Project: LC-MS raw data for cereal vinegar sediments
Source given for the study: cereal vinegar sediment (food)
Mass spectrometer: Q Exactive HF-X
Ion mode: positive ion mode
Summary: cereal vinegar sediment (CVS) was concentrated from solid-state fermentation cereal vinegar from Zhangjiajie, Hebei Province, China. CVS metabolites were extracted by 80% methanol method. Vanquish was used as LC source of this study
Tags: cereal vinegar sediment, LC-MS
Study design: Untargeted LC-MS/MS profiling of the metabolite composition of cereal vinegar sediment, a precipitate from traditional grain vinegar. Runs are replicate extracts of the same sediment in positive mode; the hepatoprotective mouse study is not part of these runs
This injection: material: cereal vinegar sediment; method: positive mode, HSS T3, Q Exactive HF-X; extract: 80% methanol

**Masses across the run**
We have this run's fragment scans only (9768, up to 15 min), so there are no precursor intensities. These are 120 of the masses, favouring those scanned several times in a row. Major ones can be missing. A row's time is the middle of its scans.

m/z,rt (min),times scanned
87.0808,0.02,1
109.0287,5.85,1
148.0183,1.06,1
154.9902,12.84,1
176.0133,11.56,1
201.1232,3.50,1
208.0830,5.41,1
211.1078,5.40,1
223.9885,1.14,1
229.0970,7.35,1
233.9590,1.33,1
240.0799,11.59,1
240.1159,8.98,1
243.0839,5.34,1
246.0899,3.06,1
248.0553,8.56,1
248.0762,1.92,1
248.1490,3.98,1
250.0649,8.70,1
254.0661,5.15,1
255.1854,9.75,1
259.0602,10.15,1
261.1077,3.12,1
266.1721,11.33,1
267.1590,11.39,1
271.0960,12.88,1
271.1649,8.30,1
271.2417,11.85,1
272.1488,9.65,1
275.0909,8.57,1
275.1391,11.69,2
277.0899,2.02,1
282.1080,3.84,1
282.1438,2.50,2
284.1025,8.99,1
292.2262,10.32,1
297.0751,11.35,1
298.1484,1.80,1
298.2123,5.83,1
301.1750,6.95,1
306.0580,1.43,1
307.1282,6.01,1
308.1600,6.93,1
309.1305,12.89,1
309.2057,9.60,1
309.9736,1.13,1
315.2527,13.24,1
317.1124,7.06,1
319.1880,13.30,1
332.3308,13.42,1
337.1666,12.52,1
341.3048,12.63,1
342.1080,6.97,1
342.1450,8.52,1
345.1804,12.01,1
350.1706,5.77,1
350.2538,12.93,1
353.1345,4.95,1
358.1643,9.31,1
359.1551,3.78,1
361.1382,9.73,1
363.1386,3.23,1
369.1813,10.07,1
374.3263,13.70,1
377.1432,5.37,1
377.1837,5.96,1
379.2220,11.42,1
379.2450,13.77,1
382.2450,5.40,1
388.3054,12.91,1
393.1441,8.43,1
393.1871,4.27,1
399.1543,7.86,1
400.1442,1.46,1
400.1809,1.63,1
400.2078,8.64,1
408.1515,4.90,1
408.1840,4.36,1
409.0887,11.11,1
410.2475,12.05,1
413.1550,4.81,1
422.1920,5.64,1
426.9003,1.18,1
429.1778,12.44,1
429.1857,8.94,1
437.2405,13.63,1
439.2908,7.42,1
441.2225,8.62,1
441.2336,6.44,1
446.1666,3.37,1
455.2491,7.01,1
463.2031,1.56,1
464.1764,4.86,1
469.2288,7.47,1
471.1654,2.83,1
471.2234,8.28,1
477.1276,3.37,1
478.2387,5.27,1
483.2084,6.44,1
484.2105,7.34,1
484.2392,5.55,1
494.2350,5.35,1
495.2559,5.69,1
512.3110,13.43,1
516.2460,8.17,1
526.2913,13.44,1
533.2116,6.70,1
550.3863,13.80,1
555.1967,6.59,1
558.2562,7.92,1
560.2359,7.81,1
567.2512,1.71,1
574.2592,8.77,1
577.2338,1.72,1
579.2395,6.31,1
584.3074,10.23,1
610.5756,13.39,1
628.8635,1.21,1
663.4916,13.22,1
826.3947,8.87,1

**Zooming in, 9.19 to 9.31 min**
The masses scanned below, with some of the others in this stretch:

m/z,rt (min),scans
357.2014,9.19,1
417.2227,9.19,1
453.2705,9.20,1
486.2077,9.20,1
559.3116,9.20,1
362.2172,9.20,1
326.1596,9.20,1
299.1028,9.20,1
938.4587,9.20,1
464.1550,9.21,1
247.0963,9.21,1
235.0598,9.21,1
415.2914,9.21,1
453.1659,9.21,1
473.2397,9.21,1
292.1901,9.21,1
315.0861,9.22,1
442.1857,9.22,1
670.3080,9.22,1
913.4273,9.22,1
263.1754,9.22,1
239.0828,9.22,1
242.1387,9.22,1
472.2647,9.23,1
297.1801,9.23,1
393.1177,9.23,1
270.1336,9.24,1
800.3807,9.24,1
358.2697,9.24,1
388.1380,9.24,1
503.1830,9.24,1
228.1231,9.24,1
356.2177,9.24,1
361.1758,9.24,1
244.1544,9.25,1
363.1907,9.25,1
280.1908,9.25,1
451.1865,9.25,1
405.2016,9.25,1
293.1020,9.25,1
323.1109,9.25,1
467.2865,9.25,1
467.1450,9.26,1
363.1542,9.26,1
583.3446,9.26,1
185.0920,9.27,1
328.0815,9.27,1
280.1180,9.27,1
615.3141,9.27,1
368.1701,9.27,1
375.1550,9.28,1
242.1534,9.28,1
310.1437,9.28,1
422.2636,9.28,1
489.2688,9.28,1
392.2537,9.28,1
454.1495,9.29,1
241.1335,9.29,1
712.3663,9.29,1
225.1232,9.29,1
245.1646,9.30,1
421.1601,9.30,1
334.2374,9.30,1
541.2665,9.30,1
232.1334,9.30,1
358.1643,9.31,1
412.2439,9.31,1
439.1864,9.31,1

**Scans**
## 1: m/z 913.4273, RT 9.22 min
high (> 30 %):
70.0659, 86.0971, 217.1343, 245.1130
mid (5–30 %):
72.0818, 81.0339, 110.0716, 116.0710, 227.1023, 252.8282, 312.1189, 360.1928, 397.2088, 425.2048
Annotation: By mass alone: 116.0710 C5H10NO2+, 110.0716 C5H8N3+, 86.0971 C5H12N+, 81.0339 C5H5O+, 70.0659 C4H8N+. Possible markers: 86.0971 (leucine or isoleucine immonium), 70.0659 (proline immonium).

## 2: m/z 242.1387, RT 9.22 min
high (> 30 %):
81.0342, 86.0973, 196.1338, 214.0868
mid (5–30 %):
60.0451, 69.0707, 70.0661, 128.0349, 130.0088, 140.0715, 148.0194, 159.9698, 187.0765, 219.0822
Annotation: The ion is C12H20NO4+. Estimated probability 1.00. Likely class: Carboxylic acids and derivatives.
Peak formulas, by exact mass:
- m/z 196.1338 C11H18NO2+ loss of CH2O2
- m/z 140.0715 C7H10NO2+ loss of C5H10O2
- m/z 128.0349 C5H6NO3+ loss of C7H14O
- m/z 86.0973 C5H12N+ loss of C7H8O4
- m/z 81.0342 C5H5O+ loss of C7H15NO3
- m/z 70.0661 C4H8N+ loss of C8H12O4
- m/z 69.0707 C5H9+ loss of C7H11NO4
- m/z 60.0451 C2H6NO+ loss of C10H14O3

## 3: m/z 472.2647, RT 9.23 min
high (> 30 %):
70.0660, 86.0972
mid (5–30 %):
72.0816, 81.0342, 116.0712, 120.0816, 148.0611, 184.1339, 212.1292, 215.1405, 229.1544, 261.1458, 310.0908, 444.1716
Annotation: By mass alone: 148.0611 C5H10NO4+, 120.0816 C8H10N+, 116.0712 C5H10NO2+, 86.0972 C5H12N+, 81.0342 C5H5O+, 72.0816 C4H10N+. Possible markers: 86.0972 (leucine or isoleucine immonium).

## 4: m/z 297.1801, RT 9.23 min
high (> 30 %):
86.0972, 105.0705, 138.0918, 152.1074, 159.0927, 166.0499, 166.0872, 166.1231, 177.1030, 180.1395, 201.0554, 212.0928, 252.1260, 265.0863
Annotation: Tentative composition C15H25N2O4+. Estimated probability 0.84.
Peak formulas, by exact mass:
- m/z 212.0928 C10H14NO4+ loss of C5H11N
- m/z 180.1395 C11H18NO+ loss of C4H7NO3
- m/z 177.1030 C10H13N2O+ loss of C5H12O3
- m/z 166.1231 C10H16NO+ loss of C5H9NO3
- m/z 166.0872 C9H12NO2+ loss of C6H13NO2
- m/z 166.0499 C8H8NO3+ loss of C7H17NO
- m/z 159.0927 C10H11N2+
- m/z 152.1074 C9H14NO+ loss of C6H11NO3
- m/z 138.0918 C8H12NO+ loss of C7H13NO3
- m/z 105.0705 C8H9+ loss of C7H16N2O4
- m/z 86.0972 C5H12N+

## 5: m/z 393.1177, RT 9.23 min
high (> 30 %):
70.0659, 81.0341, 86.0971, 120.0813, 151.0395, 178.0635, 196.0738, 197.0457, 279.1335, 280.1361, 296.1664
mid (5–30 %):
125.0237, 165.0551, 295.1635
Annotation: By mass alone: 125.0237 C6H5O3+, 120.0813 C8H10N+, 86.0971 C5H12N+, 81.0341 C5H5O+, 70.0659 C4H8N+. Possible markers: 120.0813 (phenylalanine immonium), 86.0971 (leucine or isoleucine immonium), 70.0659 (proline immonium).

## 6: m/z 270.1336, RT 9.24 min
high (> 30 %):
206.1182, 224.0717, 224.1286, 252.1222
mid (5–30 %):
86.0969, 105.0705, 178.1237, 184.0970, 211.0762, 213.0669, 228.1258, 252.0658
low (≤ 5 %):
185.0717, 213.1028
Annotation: Ion C13H20NO5+, likely [M+H]+ of C13H19NO5; structure open. Estimated probability 0.90.
Peak formulas, by exact mass:
- m/z 224.1286 C12H18NO3+ loss of CH2O2
- m/z 206.1182 C12H16NO2+ loss of CH2O2 + H2O
- m/z 184.0970 C9H14NO3+ loss of C4H6O2
- m/z 178.1237 C11H16NO+ loss of C2H4O4
- m/z 105.0705 C8H9+ loss of C5H11NO5
- m/z 86.0969 C5H12N+ loss of C8H8O5

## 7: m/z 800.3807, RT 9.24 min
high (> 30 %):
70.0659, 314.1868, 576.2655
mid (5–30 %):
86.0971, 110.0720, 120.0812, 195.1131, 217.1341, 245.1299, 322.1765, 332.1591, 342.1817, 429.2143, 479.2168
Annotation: By mass alone: 120.0812 C8H10N+, 110.0720 C5H8N3+, 86.0971 C5H12N+, 70.0659 C4H8N+. Possible markers: 110.0720 (histidine immonium), 70.0659 (proline immonium).

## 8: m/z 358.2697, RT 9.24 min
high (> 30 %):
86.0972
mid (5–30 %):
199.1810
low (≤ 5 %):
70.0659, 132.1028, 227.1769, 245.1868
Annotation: Ion C18H36N3O4+, likely [M+H]+ of C18H35N3O4; structure open. Estimated probability 0.96.
Candidates for C18H35N3O4 [M+H]+, with the chance of each:
- Leu-leu-leu, CC(C)CC(N)C(=O)NC(CC(C)C)C(=O)NC(CC(C)C)C(=O)O, p=0.15
- Ile-Ile-Ile, CCC(C)C(N)C(=O)NC(C(=O)NC(C(=O)O)C(C)CC)C(C)CC, p=0.04
- not listed, p=0.81
Peak formulas, by exact mass:
- m/z 199.1810 C11H23N2O+ loss of C7H13NO3
- m/z 86.0972 C5H12N+
- m/z 70.0659 C4H8N+

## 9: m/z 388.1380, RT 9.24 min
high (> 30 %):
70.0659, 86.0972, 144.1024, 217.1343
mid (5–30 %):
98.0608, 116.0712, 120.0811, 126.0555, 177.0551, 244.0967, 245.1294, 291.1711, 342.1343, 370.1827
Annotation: By mass alone: 144.1024 C7H14NO2+, 126.0555 C6H8NO2+, 120.0811 C8H10N+, 116.0712 C5H10NO2+, 98.0608 C5H8NO+, 86.0972 C5H12N+, 70.0659 C4H8N+. Possible markers: 86.0972 (leucine or isoleucine immonium), 70.0659 (proline immonium).

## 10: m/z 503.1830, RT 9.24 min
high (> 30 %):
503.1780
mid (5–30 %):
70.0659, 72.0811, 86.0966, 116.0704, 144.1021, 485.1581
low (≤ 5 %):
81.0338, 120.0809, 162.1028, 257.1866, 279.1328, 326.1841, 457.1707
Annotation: By mass alone: 162.1028 C9H12N3+, 144.1021 C7H14NO2+, 120.0809 C8H10N+, 86.0966 C5H12N+, 81.0338 C5H5O+, 72.0811 C4H10N+, 70.0659 C4H8N+. Possible markers: 120.0809 (phenylalanine immonium), 86.0966 (leucine or isoleucine immonium), 70.0659 (proline immonium).

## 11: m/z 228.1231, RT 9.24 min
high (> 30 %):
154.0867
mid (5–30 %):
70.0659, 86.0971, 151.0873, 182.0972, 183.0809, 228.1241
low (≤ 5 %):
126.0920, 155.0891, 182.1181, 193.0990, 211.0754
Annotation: Ion C11H18NO4+, likely [M+H]+ of C11H17NO4; structure open. Estimated probability 0.85. Likely class: Carboxylic acids and derivatives.
Peak formulas, by exact mass:
- m/z 228.1241 C11H18NO4+ precursor
- m/z 182.1181 C10H16NO2+ loss of CH2O2
- m/z 154.0867 C8H12NO2+ loss of C3H6O2
- m/z 86.0971 C5H12N+ loss of C6H6O4
- m/z 70.0659 C4H8N+ loss of C7H10O4

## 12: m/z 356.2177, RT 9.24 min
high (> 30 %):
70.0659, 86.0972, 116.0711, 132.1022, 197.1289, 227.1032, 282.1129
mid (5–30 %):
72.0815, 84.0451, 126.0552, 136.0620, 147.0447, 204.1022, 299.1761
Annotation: Tentative composition C17H30N3O5+. Estimated probability 0.80.
Peak formulas, by exact mass:
- m/z 227.1032 C10H15N2O4+ loss of C7H15NO
- m/z 197.1289 C10H17N2O2+ loss of C7H13NO3
- m/z 147.0447 C9H7O2+
- m/z 136.0620 C4H10NO4+
- m/z 132.1022 C6H14NO2+
- m/z 126.0552 C6H8NO2+
- m/z 116.0711 C5H10NO2+
- m/z 86.0972 C5H12N+
- m/z 84.0451 C4H6NO+
- m/z 72.0815 C4H10N+
- m/z 70.0659 C4H8N+

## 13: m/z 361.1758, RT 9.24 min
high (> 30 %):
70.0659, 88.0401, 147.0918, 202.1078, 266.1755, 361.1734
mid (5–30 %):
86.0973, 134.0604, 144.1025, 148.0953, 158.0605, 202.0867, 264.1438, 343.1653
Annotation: Ion C19H25N2O5+, likely [M+H]+ of C19H24N2O5; structure open. Estimated probability 0.89. Likely class: Carboxylic acids and derivatives.
Peak formulas, by exact mass:
- m/z 361.1734 C19H25N2O5+ precursor
- m/z 202.1078 C9H16NO4+ loss of C10H9NO
- m/z 202.0867 C12H12NO2+ loss of C7H13NO3
- m/z 158.0605 C10H8NO+
- m/z 147.0918 C9H11N2+
- m/z 144.1025 C7H14NO2+
- m/z 134.0604 C8H8NO+
- m/z 88.0401 C3H6NO2+
- m/z 86.0973 C5H12N+
- m/z 70.0659 C4H8N+

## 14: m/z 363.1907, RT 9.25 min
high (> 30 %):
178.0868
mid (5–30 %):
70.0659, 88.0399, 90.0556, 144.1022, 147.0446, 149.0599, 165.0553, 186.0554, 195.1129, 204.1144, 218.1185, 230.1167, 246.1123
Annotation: By mass alone: 144.1022 C7H14NO2+, 90.0556 C3H8NO2+, 88.0399 C3H6NO2+, 70.0659 C4H8N+.

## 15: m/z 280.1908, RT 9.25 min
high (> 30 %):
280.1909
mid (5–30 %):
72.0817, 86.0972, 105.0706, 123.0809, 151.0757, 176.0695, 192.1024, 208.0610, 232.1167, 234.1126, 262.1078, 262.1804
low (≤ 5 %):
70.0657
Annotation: The ion is C16H26NO3+. Estimated probability 0.99.
Peak formulas, by exact mass:
- m/z 280.1909 C16H26NO3+ precursor
- m/z 262.1804 C16H24NO2+ loss of H2O
- m/z 192.1024 C11H14NO2+ loss of C5H12O
- m/z 151.0757 C9H11O2+ loss of C7H15NO
- m/z 123.0809 C8H11O+ loss of C8H15NO2
- m/z 105.0706 C8H9+ loss of C8H17NO3
- m/z 86.0972 C5H12N+ loss of C11H14O3
- m/z 72.0817 C4H10N+
- m/z 70.0657 C4H8N+

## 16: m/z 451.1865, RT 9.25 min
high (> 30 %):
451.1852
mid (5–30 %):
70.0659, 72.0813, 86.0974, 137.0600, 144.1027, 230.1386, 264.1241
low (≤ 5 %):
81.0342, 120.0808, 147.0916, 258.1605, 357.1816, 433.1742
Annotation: By mass alone: 144.1027 C7H14NO2+, 120.0808 C8H10N+, 81.0342 C5H5O+, 72.0813 C4H10N+, 70.0659 C4H8N+. Possible markers: 120.0808 (phenylalanine immonium), 70.0659 (proline immonium).

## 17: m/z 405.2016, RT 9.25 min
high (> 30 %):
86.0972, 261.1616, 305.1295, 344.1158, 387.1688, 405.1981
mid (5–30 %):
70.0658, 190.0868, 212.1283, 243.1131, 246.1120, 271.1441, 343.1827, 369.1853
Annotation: By mass alone: 86.0972 C5H12N+, 70.0658 C4H8N+. Possible markers: 86.0972 (leucine or isoleucine immonium), 70.0658 (proline immonium).

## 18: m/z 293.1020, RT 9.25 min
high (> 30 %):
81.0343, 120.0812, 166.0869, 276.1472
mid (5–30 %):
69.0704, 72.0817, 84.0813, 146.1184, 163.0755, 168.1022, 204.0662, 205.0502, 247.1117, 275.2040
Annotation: By mass alone: 146.1184 C7H16NO2+, 120.0812 C8H10N+, 84.0813 C5H10N+, 81.0343 C5H5O+, 69.0704 C5H9+. Possible markers: 120.0812 (phenylalanine immonium), 84.0813 (lysine or pipecolate immonium).

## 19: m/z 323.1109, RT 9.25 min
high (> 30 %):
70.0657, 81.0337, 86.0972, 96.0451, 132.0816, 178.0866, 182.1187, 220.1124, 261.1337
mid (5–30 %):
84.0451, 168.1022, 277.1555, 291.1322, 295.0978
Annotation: By mass alone: 132.0816 C9H10N+, 96.0451 C5H6NO+, 86.0972 C5H12N+, 84.0451 C4H6NO+, 81.0337 C5H5O+, 70.0657 C4H8N+. Possible markers: 86.0972 (leucine or isoleucine immonium), 84.0451 (glutamate or glutamine fragment), 70.0657 (proline immonium).

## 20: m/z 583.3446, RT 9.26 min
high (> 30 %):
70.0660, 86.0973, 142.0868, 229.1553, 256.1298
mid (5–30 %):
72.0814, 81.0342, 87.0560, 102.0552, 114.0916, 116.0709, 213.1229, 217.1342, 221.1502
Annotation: By mass alone: 142.0868 C7H12NO2+, 116.0709 C5H10NO2+, 114.0916 C6H12NO+, 102.0552 C4H8NO2+, 87.0560 C3H7N2O+, 86.0973 C5H12N+, 81.0342 C5H5O+, 72.0814 C4H10N+. Possible markers: 86.0973 (leucine or isoleucine immonium).

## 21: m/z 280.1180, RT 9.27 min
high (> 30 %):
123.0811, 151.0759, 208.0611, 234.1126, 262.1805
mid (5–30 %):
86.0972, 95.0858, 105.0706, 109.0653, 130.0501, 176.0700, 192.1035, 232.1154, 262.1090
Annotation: The ion is C14H18NO5+. Estimated probability 1.00.
Peak formulas, by exact mass:
- m/z 262.1090 C14H16NO4+ loss of H2O
- m/z 234.1126 C13H16NO3+ loss of CH2O2
- m/z 208.0611 C10H10NO4+ loss of C4H8O
- m/z 192.1035 C11H14NO2+ loss of C3H4O3
- m/z 151.0759 C9H11O2+ loss of C5H7NO3
- m/z 130.0501 C5H8NO3+ loss of C9H10O2
- m/z 123.0811 C8H11O+ loss of C6H7NO4
- m/z 109.0653 C7H9O+ loss of C7H9NO4
- m/z 105.0706 C8H9+ loss of C6H9NO5
- m/z 95.0858 C7H11+ loss of C7H7NO5
- m/z 86.0972 C5H12N+ loss of C9H6O5

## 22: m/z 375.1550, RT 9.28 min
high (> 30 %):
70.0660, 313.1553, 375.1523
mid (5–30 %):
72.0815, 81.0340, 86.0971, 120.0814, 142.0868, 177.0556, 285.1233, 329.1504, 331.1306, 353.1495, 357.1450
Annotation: Losses from the precursor: CH2O2 to 329.1504. By mass alone: 142.0868 C7H12NO2+, 120.0814 C8H10N+, 86.0971 C5H12N+, 81.0340 C5H5O+, 72.0815 C4H10N+. Possible markers: 120.0814 (phenylalanine immonium), 86.0971 (leucine or isoleucine immonium).

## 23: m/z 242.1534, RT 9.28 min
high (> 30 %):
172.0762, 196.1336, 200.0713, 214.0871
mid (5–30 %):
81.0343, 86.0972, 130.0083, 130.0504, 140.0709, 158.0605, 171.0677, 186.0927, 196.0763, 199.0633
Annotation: Losses from the precursor: C4H8 to 186.0927. By mass alone: 171.0677 C9H7N4+, 86.0972 C5H12N+, 81.0343 C5H5O+.

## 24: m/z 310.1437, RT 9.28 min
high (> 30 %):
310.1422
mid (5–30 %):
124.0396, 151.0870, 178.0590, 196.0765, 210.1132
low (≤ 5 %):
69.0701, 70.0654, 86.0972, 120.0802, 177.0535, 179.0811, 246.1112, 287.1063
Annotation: Ranked ion formulas (unconfirmed): C19H20NO3+ 0.67. Under C19H20NO3+: assigned ions: 210.1132 C11H16NO3+, 196.0765 C13H10NO+, 124.0396 C6H6NO2+, 86.0972 C5H12N+, 70.0654 C4H8N+, 69.0701 C5H9+.

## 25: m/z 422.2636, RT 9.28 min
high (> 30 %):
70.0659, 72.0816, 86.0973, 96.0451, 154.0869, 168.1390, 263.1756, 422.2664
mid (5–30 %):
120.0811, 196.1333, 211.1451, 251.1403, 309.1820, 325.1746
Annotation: Tentative composition C22H36N3O5+. Estimated probability 0.64.
Peak formulas, by exact mass:
- m/z 422.2664 C22H36N3O5+ precursor
- m/z 309.1820 C16H25N2O4+ loss of C6H11NO
- m/z 263.1756 C15H23N2O2+ loss of C7H13NO3
- m/z 251.1403 C13H19N2O3+ loss of C9H17NO2
- m/z 211.1451 C11H19N2O2+
- m/z 196.1333 C11H18NO2+
- m/z 168.1390 C10H18NO+
- m/z 154.0869 C8H12NO2+
- m/z 120.0811 C8H10N+
- m/z 96.0451 C5H6NO+
- m/z 86.0973 C5H12N+
- m/z 72.0816 C4H10N+
- m/z 70.0659 C4H8N+

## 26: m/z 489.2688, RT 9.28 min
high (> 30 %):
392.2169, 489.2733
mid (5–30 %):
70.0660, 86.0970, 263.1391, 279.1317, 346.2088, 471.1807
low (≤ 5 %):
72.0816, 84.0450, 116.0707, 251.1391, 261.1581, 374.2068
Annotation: By mass alone: 116.0707 C5H10NO2+, 86.0970 C5H12N+, 84.0450 C4H6NO+. Possible markers: 86.0970 (leucine or isoleucine immonium).

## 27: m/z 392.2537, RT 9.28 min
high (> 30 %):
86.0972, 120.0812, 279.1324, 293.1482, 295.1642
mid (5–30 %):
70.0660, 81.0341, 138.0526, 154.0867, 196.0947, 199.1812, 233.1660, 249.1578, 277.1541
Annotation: Tentative composition C21H34N3O4+. The call may need more than this one scan.

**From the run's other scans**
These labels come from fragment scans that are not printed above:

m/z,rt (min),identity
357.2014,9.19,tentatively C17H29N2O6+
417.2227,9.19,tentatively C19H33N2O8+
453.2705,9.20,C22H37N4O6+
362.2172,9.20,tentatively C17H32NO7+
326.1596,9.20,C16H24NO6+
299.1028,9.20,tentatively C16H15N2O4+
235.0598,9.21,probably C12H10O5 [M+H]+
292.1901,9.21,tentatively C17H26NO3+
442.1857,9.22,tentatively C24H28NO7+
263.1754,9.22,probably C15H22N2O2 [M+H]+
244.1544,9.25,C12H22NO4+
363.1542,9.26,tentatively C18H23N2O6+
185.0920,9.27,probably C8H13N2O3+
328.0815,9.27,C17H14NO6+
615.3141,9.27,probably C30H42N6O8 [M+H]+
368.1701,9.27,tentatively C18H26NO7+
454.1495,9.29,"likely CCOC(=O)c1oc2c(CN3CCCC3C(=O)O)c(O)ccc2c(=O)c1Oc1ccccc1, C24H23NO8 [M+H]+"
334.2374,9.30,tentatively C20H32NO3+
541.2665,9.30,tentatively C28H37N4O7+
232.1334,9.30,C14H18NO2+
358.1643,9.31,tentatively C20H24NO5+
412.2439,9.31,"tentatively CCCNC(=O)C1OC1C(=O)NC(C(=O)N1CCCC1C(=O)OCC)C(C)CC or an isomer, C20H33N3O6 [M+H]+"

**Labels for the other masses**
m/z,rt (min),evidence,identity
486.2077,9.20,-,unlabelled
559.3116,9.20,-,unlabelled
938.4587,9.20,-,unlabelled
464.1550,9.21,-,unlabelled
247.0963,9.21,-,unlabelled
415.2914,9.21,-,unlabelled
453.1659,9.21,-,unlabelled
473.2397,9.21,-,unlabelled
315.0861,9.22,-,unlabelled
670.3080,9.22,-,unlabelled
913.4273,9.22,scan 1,unlabelled
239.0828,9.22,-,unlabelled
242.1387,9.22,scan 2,C12H20NO4+
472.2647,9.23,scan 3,unlabelled
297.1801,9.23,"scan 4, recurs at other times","tentatively C15H25N2O4+ (perhaps background, or a peak's tail)"
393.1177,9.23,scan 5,unlabelled
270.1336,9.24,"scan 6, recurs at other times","probably C13H19NO5 [M+H]+ (perhaps background, or a peak's tail)"
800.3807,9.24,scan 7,unlabelled
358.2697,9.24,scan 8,probably C18H35N3O4 [M+H]+
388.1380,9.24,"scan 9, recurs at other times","unlabelled (perhaps background, or a peak's tail)"
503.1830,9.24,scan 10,unlabelled
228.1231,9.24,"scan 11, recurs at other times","probably C11H17NO4 [M+H]+ (perhaps background, or a peak's tail)"
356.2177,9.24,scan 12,tentatively C17H30N3O5+
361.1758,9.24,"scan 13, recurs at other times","probably C19H24N2O5 [M+H]+ (perhaps background, or a peak's tail)"
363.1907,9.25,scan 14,unlabelled
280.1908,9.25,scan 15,C16H26NO3+
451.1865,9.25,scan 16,unlabelled
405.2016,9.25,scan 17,unlabelled
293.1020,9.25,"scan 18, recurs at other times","unlabelled (perhaps background, or a peak's tail)"
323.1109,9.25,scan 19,unlabelled
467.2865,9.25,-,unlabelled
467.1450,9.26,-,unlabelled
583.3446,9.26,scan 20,unlabelled
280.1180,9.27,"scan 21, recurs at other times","C14H18NO5+ (perhaps background, or a peak's tail)"
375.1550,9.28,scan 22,unlabelled
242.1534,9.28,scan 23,unlabelled
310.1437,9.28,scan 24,unlabelled
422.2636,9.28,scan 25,tentatively C22H36N3O5+
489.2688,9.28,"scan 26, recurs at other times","unlabelled (perhaps background, or a peak's tail)"
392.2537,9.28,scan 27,tentatively C21H34N3O4+
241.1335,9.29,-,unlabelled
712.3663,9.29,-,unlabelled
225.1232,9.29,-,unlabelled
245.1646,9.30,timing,probably [M+H-H2O]+ of the molecule that gives 263.1754 (C15H22N2O2)
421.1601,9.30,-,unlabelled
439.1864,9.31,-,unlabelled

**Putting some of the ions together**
- At 9.22 min, 2 masses probably come from one molecule, C15H22N2O2: 263.1754 [M+H]+ and 245.1646 [M+H-H2O]+.